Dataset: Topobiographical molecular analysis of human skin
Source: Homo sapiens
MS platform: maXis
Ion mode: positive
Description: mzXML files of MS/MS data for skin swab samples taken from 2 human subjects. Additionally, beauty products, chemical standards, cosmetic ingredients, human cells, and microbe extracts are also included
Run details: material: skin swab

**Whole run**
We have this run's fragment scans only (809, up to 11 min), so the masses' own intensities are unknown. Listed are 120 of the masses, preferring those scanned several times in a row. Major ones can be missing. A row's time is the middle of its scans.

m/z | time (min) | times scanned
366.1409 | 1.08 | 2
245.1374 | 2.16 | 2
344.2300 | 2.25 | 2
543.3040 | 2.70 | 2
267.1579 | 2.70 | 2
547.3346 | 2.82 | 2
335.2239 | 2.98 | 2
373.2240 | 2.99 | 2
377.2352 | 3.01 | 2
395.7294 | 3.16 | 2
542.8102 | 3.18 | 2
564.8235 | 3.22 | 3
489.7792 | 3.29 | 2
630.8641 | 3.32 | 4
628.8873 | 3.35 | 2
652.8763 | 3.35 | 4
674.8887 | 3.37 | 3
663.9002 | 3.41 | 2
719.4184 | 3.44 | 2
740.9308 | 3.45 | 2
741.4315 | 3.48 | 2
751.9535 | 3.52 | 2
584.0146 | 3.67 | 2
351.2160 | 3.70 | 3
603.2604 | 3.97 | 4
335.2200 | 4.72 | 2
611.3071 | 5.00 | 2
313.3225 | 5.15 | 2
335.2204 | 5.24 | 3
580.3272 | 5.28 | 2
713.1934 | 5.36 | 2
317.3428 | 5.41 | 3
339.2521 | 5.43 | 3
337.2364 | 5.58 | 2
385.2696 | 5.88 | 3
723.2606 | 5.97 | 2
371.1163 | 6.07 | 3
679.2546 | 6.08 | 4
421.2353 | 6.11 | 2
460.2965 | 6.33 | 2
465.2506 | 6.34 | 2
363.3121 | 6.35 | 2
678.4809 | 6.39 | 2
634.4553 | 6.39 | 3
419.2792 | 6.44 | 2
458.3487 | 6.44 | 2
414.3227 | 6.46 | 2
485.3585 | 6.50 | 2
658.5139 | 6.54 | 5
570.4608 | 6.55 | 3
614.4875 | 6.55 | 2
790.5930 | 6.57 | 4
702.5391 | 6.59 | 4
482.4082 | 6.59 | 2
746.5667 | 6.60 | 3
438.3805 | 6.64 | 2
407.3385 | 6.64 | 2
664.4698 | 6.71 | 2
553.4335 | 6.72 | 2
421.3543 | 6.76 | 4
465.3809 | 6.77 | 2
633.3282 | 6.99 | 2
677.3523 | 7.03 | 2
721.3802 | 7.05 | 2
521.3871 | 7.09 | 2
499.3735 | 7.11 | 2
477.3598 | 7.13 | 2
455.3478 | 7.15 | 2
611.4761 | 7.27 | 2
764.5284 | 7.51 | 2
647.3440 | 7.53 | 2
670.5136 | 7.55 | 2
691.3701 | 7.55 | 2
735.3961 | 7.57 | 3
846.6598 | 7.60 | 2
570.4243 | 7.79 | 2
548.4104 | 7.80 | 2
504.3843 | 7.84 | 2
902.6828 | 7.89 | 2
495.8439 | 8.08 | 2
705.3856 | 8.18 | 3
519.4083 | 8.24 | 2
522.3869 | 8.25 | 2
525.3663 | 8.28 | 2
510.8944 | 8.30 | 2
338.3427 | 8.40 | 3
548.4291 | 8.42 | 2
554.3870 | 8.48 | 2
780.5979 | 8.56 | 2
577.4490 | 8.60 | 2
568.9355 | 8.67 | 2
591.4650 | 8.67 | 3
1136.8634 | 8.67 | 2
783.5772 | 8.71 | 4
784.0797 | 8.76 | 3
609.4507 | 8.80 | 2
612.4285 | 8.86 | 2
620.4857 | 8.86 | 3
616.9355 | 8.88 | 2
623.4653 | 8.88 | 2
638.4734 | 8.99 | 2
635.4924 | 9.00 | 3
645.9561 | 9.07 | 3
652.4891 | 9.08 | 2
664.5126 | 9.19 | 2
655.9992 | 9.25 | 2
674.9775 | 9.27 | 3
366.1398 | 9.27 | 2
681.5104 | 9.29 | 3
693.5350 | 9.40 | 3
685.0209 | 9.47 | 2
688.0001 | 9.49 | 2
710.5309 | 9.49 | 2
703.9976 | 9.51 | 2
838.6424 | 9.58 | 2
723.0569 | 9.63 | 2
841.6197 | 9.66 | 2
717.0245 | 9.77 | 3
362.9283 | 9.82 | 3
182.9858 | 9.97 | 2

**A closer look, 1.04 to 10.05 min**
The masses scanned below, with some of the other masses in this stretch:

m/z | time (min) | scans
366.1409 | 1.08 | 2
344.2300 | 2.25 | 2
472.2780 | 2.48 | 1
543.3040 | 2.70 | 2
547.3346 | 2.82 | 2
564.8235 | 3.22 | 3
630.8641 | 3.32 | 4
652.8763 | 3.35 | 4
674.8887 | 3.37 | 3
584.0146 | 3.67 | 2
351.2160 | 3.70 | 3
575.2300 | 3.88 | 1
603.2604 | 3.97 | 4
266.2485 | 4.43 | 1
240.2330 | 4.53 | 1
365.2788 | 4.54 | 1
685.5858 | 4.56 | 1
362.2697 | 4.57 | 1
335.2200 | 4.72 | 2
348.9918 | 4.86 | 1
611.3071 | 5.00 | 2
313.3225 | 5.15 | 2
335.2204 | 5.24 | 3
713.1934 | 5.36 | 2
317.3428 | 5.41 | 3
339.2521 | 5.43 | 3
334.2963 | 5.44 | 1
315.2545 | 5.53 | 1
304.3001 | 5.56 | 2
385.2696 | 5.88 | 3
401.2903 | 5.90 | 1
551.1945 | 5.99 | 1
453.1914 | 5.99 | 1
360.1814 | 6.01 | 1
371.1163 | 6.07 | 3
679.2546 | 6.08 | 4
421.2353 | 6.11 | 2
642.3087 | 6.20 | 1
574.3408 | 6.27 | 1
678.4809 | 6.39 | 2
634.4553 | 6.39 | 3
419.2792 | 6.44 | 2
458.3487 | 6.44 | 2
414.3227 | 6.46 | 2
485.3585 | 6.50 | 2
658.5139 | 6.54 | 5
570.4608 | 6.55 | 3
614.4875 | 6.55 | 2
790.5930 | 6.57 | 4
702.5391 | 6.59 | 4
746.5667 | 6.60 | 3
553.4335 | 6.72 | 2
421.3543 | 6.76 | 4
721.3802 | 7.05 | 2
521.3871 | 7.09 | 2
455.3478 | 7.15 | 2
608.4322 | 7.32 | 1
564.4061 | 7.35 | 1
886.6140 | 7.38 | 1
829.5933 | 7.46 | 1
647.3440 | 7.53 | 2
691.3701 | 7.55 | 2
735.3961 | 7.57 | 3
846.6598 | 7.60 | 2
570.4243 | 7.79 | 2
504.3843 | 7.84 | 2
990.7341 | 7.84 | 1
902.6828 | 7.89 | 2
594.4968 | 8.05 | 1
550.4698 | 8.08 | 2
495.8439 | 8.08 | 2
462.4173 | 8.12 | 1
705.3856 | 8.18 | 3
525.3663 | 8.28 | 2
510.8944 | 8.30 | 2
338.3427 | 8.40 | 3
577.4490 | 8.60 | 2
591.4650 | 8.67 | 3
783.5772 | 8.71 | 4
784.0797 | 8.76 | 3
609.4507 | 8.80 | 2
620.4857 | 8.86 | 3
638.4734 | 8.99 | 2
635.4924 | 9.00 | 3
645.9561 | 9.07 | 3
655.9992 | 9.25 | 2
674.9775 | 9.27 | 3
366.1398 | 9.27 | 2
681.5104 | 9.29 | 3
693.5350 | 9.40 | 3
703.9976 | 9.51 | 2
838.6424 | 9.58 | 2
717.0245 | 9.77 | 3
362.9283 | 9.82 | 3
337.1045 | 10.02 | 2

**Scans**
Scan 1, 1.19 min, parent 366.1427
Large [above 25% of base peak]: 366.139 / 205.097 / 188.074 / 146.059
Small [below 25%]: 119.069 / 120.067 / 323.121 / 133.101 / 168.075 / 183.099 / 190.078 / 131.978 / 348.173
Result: Ion formula probably C20H20N3O4+. This scan alone may not settle the call. Estimated probability 0.70.
Candidates for C20H19N3O4 [M+H]+, with the chance of each: CC(=O)c1ccc(NC(=O)NC(Cc2c[nH]c3ccccc23)C(=O)O)cc1 0.29 | not listed 0.71
Assigned peaks: m/z 119.069 C5H11O3+ | m/z 133.101 C10H13+ | m/z 146.059 C9H8NO+ | m/z 168.075 C7H10N3O2+ (loss of C13H10O2) | m/z 205.097 C11H13N2O2+ (loss of C9H7NO2) | m/z 366.139 precursor

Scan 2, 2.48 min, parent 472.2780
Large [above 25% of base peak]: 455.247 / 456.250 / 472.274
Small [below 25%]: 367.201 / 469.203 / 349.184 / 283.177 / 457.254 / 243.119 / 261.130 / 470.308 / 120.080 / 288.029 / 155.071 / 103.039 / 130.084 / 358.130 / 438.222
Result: Ion formula probably C20H42NO11+. This scan alone may not settle the call. Estimated probability 0.52.
Assigned peaks: m/z 103.039 C4H7O3+ | m/z 155.071 C8H11O3+ | m/z 243.119 C12H19O5+ | m/z 283.177 C12H27O7+ (loss of C8H15NO4) | m/z 358.130 C12H24NO11+ (loss of C8H18) | m/z 455.247 C20H39O11+ (loss of NH3) | m/z 472.274 precursor

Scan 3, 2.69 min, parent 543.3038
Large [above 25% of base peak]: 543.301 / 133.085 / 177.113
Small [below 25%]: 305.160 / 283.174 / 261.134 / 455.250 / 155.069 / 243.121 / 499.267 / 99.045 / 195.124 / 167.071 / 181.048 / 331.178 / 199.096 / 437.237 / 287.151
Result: Ion formula probably C24H47O13+. Estimated probability 0.59.
Candidates for C24H46O13 [M+H]+, with the chance of each: O=C(O)CCCCC(=O)OCCOCCOCCOCCOCCOCCOCCOCCOCCO 0.12 | O=C(CCCCC(=O)OCCOCCOCCOCCOCCO)OCCOCCOCCOCCO (in silico) 0.07 | not listed 0.81
Assigned peaks: m/z 99.045 C5H7O2+ | m/z 133.085 C6H13O3+ | m/z 155.069 C8H11O3+ | m/z 177.113 C8H17O4+ | m/z 181.048 C9H9O4+ | m/z 195.124 C8H19O5+ | m/z 199.096 C10H15O4+ | m/z 243.121 C12H19O5+ | m/z 261.134 C12H21O6+ | m/z 283.174 C12H27O7+ | m/z 287.151 C14H23O6+ | m/z 305.160 C14H25O7+ | m/z 437.237 C20H37O10+ (loss of C4H10O3) | m/z 455.250 C20H39O11+ (loss of C4H8O2) | m/z 499.267 C22H43O12+ (loss of C2H4O) | m/z 543.301 precursor

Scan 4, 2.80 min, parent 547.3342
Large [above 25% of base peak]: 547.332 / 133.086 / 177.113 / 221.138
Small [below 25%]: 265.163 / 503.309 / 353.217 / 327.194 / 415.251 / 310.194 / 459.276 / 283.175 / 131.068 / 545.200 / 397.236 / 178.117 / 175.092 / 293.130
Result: [M+H]+ of C24H50O13, probably dodecaethylene glycol, OCCOCCOCCOCCOCCOCCOCCOCCOCCOCCOCCOCCO. Estimated probability 0.79.
Candidates for C24H50O13 [M+H]+, with the chance of each: dodecaethylene glycol, OCCOCCOCCOCCOCCOCCOCCOCCOCCOCCOCCOCCO 0.79 | not listed 0.21
Assigned peaks: m/z 131.068 C6H11O3+ | m/z 133.086 C6H13O3+ (*CCOCCOCCO) | m/z 177.113 C8H17O4+ (*CCOCCOCCOCCO) | m/z 221.138 C10H21O5+ (*CCOCCOCCOCCOCCO) | m/z 265.163 C12H25O6+ (*CCOCCOCCOCCOCCOCCO) | m/z 283.175 C12H27O7+ (*OCCOCCOCCOCCOCCOCCO) | m/z 353.217 C16H33O8+ (*CCOCCOCCOCCOCCOCCOCCOCCO) | m/z 397.236 C18H37O9+ (*CCOCCOCCOCCOCCOCCOCCOCCOCCO) | m/z 415.251 C18H39O10+ (*OCCOCCOCCOCCOCCOCCOCCOCCOCCO) | m/z 459.276 C20H43O11+ (*OCCOCCOCCOCCOCCOCCOCCOCCOCCOCCO) | m/z 547.332 precursor

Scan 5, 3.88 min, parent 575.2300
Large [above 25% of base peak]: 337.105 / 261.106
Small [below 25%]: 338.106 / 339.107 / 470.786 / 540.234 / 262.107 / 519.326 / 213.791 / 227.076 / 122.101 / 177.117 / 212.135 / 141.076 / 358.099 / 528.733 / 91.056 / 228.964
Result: [2M+Na]+ of C12H20O7; a weak lead is Triethyl citrate, CCOC(=O)CC(O)(CC(=O)OCC)C(=O)OCC or something close to it. This ion alone may not settle the call. Estimated probability 0.51.
Assigned peaks: m/z 227.076 C7H15O8+ | m/z 261.106 C13H18NaO4+ | m/z 337.105 C11H22NaO10+

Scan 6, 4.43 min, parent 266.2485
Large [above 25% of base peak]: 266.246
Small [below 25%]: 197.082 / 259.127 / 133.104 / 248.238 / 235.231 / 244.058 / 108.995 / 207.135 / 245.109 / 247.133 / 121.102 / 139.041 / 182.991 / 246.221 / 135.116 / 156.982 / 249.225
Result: Ion formula probably C17H32NO+. This scan alone may not settle the call.

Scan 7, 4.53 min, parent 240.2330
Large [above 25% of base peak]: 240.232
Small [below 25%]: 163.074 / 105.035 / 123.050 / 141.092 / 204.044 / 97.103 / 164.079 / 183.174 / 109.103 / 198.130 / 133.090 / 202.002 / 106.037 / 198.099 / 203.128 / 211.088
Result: Ion formula probably C15H30NO+. May be an in-source fragment.

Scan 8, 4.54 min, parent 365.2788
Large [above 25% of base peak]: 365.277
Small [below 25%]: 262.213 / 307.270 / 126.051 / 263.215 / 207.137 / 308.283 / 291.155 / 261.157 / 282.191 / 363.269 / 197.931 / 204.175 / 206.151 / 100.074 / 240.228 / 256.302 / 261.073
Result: [M+Na]+ of C19H38N2O3; a weak lead is Lauramidopropyl betaine, CCCCCCCCCCCC(=O)NCCC[N+](C)(C)CC(=O)[O-] or something close to it. Estimated probability 0.56.
Assigned peaks: m/z 100.074 C5H10NO+ | m/z 126.051 C4H9NNaO2+ | m/z 206.151 C11H21NNaO+ (loss of C8H17NO2) | m/z 365.277 precursor

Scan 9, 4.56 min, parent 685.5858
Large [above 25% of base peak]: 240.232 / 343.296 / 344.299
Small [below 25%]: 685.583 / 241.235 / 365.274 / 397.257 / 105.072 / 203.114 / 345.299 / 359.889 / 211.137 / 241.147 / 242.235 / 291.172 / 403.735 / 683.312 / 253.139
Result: Appears at about the same time as scan 8, and the two masses fit one molecule, C19H38N2O3, as [M+Na]+ there and [2M+H]+ here. The ion is then C38H77N4O6+.
Assigned peaks: m/z 240.232 C15H30NO+ | m/z 685.583 precursor

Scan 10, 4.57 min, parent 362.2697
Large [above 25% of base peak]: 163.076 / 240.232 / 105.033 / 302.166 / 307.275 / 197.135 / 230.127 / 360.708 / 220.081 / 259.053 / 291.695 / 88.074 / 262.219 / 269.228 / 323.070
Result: Ion formula probably C22H36NO3+. Estimated probability 0.74.
Assigned peaks: m/z 88.074 C4H10NO+ | m/z 105.033 C7H5O+ | m/z 163.076 C10H11O2+ (loss of C12H25NO) | m/z 240.232 C15H30NO+ (loss of C7H6O2)

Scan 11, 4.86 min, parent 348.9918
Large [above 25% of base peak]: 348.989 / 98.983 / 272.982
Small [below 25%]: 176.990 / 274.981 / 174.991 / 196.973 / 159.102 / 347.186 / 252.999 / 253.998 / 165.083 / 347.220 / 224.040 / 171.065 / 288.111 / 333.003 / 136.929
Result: Ion formula probably C9H18Cl3NaO4P+. This ion alone may not settle the call.

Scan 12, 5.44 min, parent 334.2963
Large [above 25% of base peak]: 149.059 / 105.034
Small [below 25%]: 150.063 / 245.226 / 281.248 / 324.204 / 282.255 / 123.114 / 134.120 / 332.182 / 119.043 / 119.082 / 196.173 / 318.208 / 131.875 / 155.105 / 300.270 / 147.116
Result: Ion formula probably C18H40NO4+.

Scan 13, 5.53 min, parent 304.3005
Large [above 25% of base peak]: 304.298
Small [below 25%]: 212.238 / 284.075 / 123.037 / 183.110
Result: Composition C21H38N+; not identified further. Estimated probability 0.92. Class: Benzene and substituted derivatives.
Assigned peaks: m/z 212.238 C14H30N+ (loss of C7H8) | m/z 304.298 precursor

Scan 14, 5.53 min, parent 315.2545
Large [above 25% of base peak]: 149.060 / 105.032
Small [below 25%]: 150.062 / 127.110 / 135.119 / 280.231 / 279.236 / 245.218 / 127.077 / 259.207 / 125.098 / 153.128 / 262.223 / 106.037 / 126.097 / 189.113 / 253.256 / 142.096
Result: Ion formula probably C18H35O4+. This scan alone may not settle the call.

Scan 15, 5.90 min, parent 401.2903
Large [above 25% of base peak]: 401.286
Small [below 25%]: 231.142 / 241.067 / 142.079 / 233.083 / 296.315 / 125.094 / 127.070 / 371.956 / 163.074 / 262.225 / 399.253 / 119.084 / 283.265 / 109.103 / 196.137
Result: Ion formula probably C20H42NaO6+. This ion alone may not settle the call.

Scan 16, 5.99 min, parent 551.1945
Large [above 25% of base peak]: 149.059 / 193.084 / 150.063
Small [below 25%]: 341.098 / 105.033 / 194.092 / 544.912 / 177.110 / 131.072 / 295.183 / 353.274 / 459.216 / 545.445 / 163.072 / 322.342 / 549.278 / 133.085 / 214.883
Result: C30H31O10+; most likely C30H30O10 as [M+H]+. No structure assigned. Estimated probability 0.91.
Candidates for C30H30O10 [M+H]+, with the chance of each: O=C(OCCOCCOC(=O)c1ccccc1C(=O)OCCOCCOC(=O)c1ccccc1)c1ccccc1 (in silico) 0.22 | not listed 0.78
Assigned peaks: m/z 105.033 C7H5O+ | m/z 133.085 C6H13O3+ | m/z 149.059 C9H9O2+ | m/z 177.110 C8H17O4+ | m/z 193.084 C11H13O3+ | m/z 341.098 C19H17O6+

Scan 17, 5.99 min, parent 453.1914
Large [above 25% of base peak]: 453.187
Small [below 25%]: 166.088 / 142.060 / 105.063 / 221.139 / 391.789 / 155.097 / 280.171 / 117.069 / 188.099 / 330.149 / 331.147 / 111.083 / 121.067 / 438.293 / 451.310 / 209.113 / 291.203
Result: Ion formula probably C24H30NaO7+. This ion alone may not settle the call.

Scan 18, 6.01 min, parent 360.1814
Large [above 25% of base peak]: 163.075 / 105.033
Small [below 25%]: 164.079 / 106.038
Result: Likely Di(propylene glycol) dibenzoate, CC(COCC(C)OC(=O)c1ccccc1)OC(=O)c1ccccc1 or a close isomer (C20H22O5, [M+NH4]+). Estimated probability 0.83. Class: Benzene and substituted derivatives.
Candidates for C20H22O5 [M+NH4]+, with the chance of each: Di(propylene glycol) dibenzoate, CC(COCC(C)OC(=O)c1ccccc1)OC(=O)c1ccccc1 0.31 | 2-(2-benzoyloxypropoxy)propyl benzoate, CC(COC(=O)c1ccccc1)OCC(C)OC(=O)c1ccccc1 0.14 | 2-(1-benzoyloxypropan-2-yloxy)propyl benzoate, CC(COC(=O)c1ccccc1)OC(C)COC(=O)c1ccccc1 0.06 | 3-(3-benzoyloxypropoxy)propyl benzoate, O=C(OCCCOCCCOC(=O)c1ccccc1)c1ccccc1 0.04 | not listed 0.45
Assigned peaks: m/z 105.033 C7H5O+ | m/z 163.075 C10H11O2+ (loss of C10H15NO3)

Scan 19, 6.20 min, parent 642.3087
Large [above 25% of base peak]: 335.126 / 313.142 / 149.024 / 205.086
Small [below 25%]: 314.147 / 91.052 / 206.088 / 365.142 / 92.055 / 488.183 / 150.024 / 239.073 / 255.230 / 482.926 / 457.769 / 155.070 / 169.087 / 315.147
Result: [2M+NH4]+ of C19H20O4; a weak lead is Benzyl butyl phthalate, CCCCOC(=O)c1ccccc1C(=O)OCc1ccccc1 or something close to it. This ion alone may not settle the call. Estimated probability 0.57.
Assigned peaks: m/z 91.052 C7H7+ | m/z 149.024 C8H5O3+ | m/z 155.070 C8H11O3+ | m/z 169.087 C9H13O3+ | m/z 205.086 C12H13O3+ | m/z 239.073 C8H15O8+ | m/z 255.230 C16H31O2+ | m/z 313.142 C19H21O4+ | m/z 335.126 C21H19O4+

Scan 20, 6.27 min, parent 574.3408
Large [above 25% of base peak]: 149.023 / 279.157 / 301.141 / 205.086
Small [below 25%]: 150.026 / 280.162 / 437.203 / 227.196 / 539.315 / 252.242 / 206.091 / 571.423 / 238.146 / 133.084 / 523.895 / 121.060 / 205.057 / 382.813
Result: Ion formula probably C32H48NO8+. This ion alone may not settle the call. Estimated probability 0.64.
Assigned peaks: m/z 149.023 C8H5O3+ | m/z 205.086 C12H13O3+ | m/z 279.157 C16H23O4+ | m/z 301.141 C18H21O4+

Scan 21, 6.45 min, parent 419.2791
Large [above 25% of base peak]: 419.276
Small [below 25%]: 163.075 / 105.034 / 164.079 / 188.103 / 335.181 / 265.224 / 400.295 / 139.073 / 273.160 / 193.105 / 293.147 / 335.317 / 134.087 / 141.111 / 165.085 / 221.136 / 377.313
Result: C23H40NaO5+; most likely C23H40O5 as [M+Na]+. No structure assigned. This ion alone may not settle the call. Estimated probability 0.91.
Assigned peaks: m/z 105.034 C7H5O+ | m/z 163.075 C10H11O2+ | m/z 193.105 C8H17O5+ | m/z 335.181 C17H28NaO5+ (loss of C6H12) | m/z 419.276 precursor

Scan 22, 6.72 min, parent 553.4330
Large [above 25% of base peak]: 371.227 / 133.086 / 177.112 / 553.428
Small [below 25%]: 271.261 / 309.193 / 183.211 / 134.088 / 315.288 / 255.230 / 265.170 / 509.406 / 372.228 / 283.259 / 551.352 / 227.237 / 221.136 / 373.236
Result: Ion formula probably C29H61O9+. This scan alone may not settle the call. Estimated probability 0.76.
Assigned peaks: m/z 133.086 C6H13O3+ | m/z 177.112 C8H17O4+ | m/z 183.211 C13H27+ | m/z 221.136 C10H21O5+ | m/z 227.237 C15H31O+ | m/z 255.230 C16H31O2+ | m/z 271.261 C17H35O2+ | m/z 283.259 C18H35O2+ | m/z 309.193 C14H29O7+ | m/z 315.288 C19H39O3+ | m/z 371.227 C16H35O9+ (loss of C13H26) | m/z 509.406 C27H57O8+ (loss of C2H4O) | m/z 553.428 precursor

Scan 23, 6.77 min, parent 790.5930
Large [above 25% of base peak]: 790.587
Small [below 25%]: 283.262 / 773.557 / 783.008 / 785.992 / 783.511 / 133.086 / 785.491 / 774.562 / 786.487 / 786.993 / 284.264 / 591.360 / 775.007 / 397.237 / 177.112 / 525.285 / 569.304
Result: Ion formula probably C39H84NO14+. This scan alone may not settle the call.

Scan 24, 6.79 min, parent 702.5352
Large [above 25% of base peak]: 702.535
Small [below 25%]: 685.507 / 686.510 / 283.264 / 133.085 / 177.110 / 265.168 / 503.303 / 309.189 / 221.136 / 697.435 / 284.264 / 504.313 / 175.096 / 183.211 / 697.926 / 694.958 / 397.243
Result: Ion formula probably C35H76NO12+. This scan alone may not settle the call. Estimated probability 0.87.
Assigned peaks: m/z 133.085 C6H13O3+ | m/z 175.096 C8H15O4+ | m/z 177.110 C8H17O4+ | m/z 183.211 C13H27+ | m/z 221.136 C10H21O5+ | m/z 283.264 C18H35O2+ | m/z 309.189 C14H29O7+ | m/z 503.303 C22H47O12+ (loss of C13H29N) | m/z 685.507 C35H73O12+ (loss of NH3) | m/z 702.535 precursor

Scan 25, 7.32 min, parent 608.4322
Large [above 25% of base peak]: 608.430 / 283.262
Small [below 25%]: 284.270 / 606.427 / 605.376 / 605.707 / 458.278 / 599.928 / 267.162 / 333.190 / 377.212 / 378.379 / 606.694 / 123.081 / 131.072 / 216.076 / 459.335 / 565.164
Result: Ion formula probably C29H63NNaO10+. This ion alone may not settle the call.

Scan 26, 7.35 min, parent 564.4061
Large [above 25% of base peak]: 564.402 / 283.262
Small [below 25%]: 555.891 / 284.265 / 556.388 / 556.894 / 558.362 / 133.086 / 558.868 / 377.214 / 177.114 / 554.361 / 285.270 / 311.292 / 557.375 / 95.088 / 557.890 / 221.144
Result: Ion formula probably C27H59NNaO9+. This ion alone may not settle the call. Estimated probability 0.62.
Assigned peaks: m/z 133.086 C6H13O3+ | m/z 283.262 C18H35O2+ | m/z 377.214 C16H34NaO8+ (loss of C11H25NO) | m/z 564.402 precursor

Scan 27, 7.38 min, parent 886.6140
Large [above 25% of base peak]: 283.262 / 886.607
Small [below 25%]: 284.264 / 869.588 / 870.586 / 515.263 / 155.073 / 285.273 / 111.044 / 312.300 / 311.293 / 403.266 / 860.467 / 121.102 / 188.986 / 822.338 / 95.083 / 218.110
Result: Ion formula probably C48H89NO11P+. Estimated probability 0.55.
Assigned peaks: m/z 111.044 C6H7O2+ | m/z 283.262 C18H35O2+ | m/z 515.263 C22H44O11P+ | m/z 869.588 C48H86O11P+ (loss of NH3) | m/z 870.586 C47H85NO11P+ (loss of CH4) | m/z 886.607 precursor

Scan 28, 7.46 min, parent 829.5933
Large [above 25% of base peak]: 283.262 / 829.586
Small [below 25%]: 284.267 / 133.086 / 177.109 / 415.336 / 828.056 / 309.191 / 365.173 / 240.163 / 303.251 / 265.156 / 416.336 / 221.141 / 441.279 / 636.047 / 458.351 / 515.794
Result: Ion formula probably C46H86O10P+. This ion alone may not settle the call. Estimated probability 0.64.
Assigned peaks: m/z 283.262 C18H35O2+ | m/z 303.251 C17H35O4+ | m/z 309.191 C14H29O7+ | m/z 829.586 precursor

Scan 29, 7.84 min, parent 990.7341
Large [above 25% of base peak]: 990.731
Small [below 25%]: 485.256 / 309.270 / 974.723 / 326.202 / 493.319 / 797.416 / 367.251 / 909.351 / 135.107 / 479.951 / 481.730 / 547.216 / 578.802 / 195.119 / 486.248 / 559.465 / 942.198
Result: Ion formula probably C54H104NO14+. This ion alone may not settle the call.

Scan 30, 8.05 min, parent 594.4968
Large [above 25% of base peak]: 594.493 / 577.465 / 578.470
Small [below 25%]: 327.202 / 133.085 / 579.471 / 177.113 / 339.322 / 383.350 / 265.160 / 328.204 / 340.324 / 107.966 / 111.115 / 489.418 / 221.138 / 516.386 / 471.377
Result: Ion formula probably C32H68NO8+. This scan alone may not settle the call. Estimated probability 0.68.
Candidates for C32H64O8 [M+NH4]+, with the chance of each: CCCCCCCCC=CCCCCCCCCOCCOCCOCCOCCOCCOCCOCCO 0.34 | not listed 0.66
Assigned peaks: m/z 111.115 C8H15+ | m/z 327.202 C14H31O8+ | m/z 577.465 C32H65O8+ (loss of NH3) | m/z 594.493 precursor

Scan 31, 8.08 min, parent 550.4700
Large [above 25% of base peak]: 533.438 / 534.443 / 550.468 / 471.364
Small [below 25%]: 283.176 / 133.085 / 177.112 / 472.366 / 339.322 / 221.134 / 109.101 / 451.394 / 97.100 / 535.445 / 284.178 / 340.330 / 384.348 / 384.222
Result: C30H64NO7+; most likely C30H60O7 as [M+NH4]+. No structure assigned. This scan alone may not settle the call. Estimated probability 0.78.
Candidates for C30H60O7 [M+NH4]+, with the chance of each: CCCCCCCCC=CCCCCCCCCOCCOCCOCCOCCOCCOCCO 0.39 | not listed 0.61
Assigned peaks: m/z 97.100 C7H13+ | m/z 109.101 C8H13+ | m/z 283.176 C12H27O7+ | m/z 533.438 C30H61O7+ (loss of NH3) | m/z 550.468 precursor

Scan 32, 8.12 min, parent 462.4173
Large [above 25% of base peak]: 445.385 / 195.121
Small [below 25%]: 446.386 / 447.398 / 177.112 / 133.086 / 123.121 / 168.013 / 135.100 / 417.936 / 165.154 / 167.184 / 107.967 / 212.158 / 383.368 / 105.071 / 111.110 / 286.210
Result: [M+NH4]+ of C26H52O5; a weak lead is 2-[2-[2-(2-octadec-9-enoxyethoxy)ethoxy]ethoxy]ethanol, CCCCCCCCC=CCCCCCCCCOCCOCCOCCOCCO or something close to it. Estimated probability 0.63. Class: Organooxygen compounds.
Assigned peaks: m/z 105.071 C8H9+ | m/z 135.100 C6H15O3+ | m/z 195.121 C8H19O5+ | m/z 445.385 C26H53O5+ (loss of NH3)

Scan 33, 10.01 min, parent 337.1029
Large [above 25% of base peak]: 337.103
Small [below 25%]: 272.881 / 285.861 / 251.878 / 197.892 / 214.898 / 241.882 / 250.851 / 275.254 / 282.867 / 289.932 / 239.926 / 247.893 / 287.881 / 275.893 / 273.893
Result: Ion formula probably C18H18NaO5+. This ion alone may not settle the call.

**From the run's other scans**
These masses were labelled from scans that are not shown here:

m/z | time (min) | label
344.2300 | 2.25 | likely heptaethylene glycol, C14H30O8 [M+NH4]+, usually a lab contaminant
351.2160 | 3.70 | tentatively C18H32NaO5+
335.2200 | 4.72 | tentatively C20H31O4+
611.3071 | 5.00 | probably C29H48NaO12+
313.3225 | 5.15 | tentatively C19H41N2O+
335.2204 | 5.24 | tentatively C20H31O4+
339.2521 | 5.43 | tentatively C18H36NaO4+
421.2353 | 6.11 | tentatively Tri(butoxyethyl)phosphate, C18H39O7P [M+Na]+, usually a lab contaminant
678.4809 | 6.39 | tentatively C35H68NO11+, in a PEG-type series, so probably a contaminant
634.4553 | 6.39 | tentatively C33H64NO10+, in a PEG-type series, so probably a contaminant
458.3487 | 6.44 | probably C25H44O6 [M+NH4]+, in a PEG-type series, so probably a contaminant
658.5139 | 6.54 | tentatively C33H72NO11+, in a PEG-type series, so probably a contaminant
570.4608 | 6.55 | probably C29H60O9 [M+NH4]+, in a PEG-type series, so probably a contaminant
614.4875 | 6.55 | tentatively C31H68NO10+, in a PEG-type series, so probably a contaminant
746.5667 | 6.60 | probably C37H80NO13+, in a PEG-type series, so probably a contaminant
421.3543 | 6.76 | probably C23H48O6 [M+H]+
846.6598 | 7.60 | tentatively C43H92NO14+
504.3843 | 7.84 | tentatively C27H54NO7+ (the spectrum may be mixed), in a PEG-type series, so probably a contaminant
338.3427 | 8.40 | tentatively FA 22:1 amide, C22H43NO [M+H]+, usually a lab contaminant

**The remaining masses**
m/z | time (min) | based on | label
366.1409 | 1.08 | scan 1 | tentatively C20H20N3O4+
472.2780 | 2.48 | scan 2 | tentatively C20H42NO11+
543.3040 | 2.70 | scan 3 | tentatively C24H47O13+
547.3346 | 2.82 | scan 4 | likely dodecaethylene glycol, C24H50O13 [M+H]+, usually a lab contaminant
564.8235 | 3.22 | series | probably a PEG-type polymer or detergent, one of a series 44.026 Da apart in neutral mass
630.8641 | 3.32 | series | probably a PEG-type polymer or detergent, one of a series 44.026 Da apart in neutral mass
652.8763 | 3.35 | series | probably a PEG-type polymer or detergent, one of a series 44.026 Da apart in neutral mass
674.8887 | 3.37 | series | probably a PEG-type polymer or detergent, one of a series 44.026 Da apart in neutral mass
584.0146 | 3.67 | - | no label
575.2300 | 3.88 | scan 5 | tentatively Triethyl citrate or an isomer, C12H20O7 [2M+Na]+, usually a lab contaminant
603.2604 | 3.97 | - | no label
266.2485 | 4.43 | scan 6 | tentatively C17H32NO+
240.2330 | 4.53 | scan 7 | tentatively C15H30NO+
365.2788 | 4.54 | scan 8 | tentatively Lauramidopropyl betaine or an isomer, C19H38N2O3 [M+Na]+, usually a lab contaminant
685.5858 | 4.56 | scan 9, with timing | probably [2M+H]+ of the molecule that gives 365.2788 (tentatively Lauramidopropyl betaine or an isomer), usually a lab contaminant
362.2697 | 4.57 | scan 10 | tentatively C22H36NO3+
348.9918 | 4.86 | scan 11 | tentatively C9H18Cl3NaO4P+
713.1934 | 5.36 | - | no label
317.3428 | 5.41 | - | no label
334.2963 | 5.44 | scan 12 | tentatively C18H40NO4+
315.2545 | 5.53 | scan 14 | tentatively C18H35O4+
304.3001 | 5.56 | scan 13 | C21H38N+
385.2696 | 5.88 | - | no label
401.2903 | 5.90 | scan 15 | tentatively C20H42NaO6+
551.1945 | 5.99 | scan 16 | probably C30H30O10 [M+H]+
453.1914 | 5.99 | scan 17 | tentatively C24H30NaO7+
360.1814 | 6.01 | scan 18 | likely Di(propylene glycol) dibenzoate or an isomer, C20H22O5 [M+NH4]+, usually a lab contaminant
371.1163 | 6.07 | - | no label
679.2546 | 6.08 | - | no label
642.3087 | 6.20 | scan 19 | tentatively Benzyl butyl phthalate or an isomer, C19H20O4 [2M+NH4]+, usually a lab contaminant
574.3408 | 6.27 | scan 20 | tentatively C32H48NO8+
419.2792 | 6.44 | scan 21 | probably C23H40O5 [M+Na]+
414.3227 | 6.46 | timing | probably [M+NH4]+ of the molecule that gives 419.2792 (C23H40O5)
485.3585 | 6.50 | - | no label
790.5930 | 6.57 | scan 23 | tentatively C39H84NO14+, in a PEG-type series, so probably a contaminant
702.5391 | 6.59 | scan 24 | tentatively C35H76NO12+, in a PEG-type series, so probably a contaminant
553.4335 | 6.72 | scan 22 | tentatively C29H61O9+
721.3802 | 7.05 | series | probably a PEG-type polymer or detergent, one of a series 44.026 Da apart in neutral mass
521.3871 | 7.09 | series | probably a PEG-type polymer or detergent, one of a series 44.026 Da apart in neutral mass
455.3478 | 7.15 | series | probably a PEG-type polymer or detergent, one of a series 44.026 Da apart in neutral mass
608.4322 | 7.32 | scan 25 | tentatively C29H63NNaO10+
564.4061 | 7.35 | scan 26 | tentatively C27H59NNaO9+
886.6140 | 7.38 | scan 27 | tentatively C48H89NO11P+
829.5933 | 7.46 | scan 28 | tentatively C46H86O10P+
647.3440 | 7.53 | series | probably a PEG-type polymer or detergent, one of a series 44.026 Da apart in neutral mass
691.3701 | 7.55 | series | probably a PEG-type polymer or detergent, one of a series 44.026 Da apart in neutral mass
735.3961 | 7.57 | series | probably a PEG-type polymer or detergent, one of a series 44.026 Da apart in neutral mass
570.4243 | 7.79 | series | probably a PEG-type polymer or detergent, one of a series 44.026 Da apart in neutral mass
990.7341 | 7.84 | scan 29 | tentatively C54H104NO14+
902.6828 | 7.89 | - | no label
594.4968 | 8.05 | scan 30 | tentatively C32H68NO8+, in a PEG-type series, so probably a contaminant
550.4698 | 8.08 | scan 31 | probably C30H60O7 [M+NH4]+, in a PEG-type series, so probably a contaminant
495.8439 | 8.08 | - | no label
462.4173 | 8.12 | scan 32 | tentatively 2-[2-[2-(2-octadec-9-enoxyethoxy)ethoxy]ethoxy]ethanol or an isomer, C26H52O5 [M+NH4]+, usually a lab contaminant
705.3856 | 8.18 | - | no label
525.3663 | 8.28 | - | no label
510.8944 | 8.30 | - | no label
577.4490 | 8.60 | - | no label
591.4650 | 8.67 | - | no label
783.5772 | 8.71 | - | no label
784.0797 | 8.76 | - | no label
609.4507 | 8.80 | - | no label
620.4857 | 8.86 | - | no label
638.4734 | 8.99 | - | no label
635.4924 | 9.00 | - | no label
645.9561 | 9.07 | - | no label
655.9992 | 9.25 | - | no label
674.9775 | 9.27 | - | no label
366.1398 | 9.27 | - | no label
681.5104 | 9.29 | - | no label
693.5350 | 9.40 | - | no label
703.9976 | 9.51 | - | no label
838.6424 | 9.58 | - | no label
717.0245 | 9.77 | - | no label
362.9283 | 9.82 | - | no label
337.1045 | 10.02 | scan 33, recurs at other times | tentatively C18H18NaO5+ (perhaps background, or a peak's tail)

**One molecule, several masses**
- At 4.54 min, 2 masses probably come from one molecule, tentatively Lauramidopropyl betaine or an isomer (C19H38N2O3), usually a lab contaminant: 365.2788 [M+Na]+ and 685.5858 [2M+H]+.
- At 6.44 min, 2 masses probably come from one molecule, C23H40O5: 419.2792 [M+Na]+ and 414.3227 [M+NH4]+.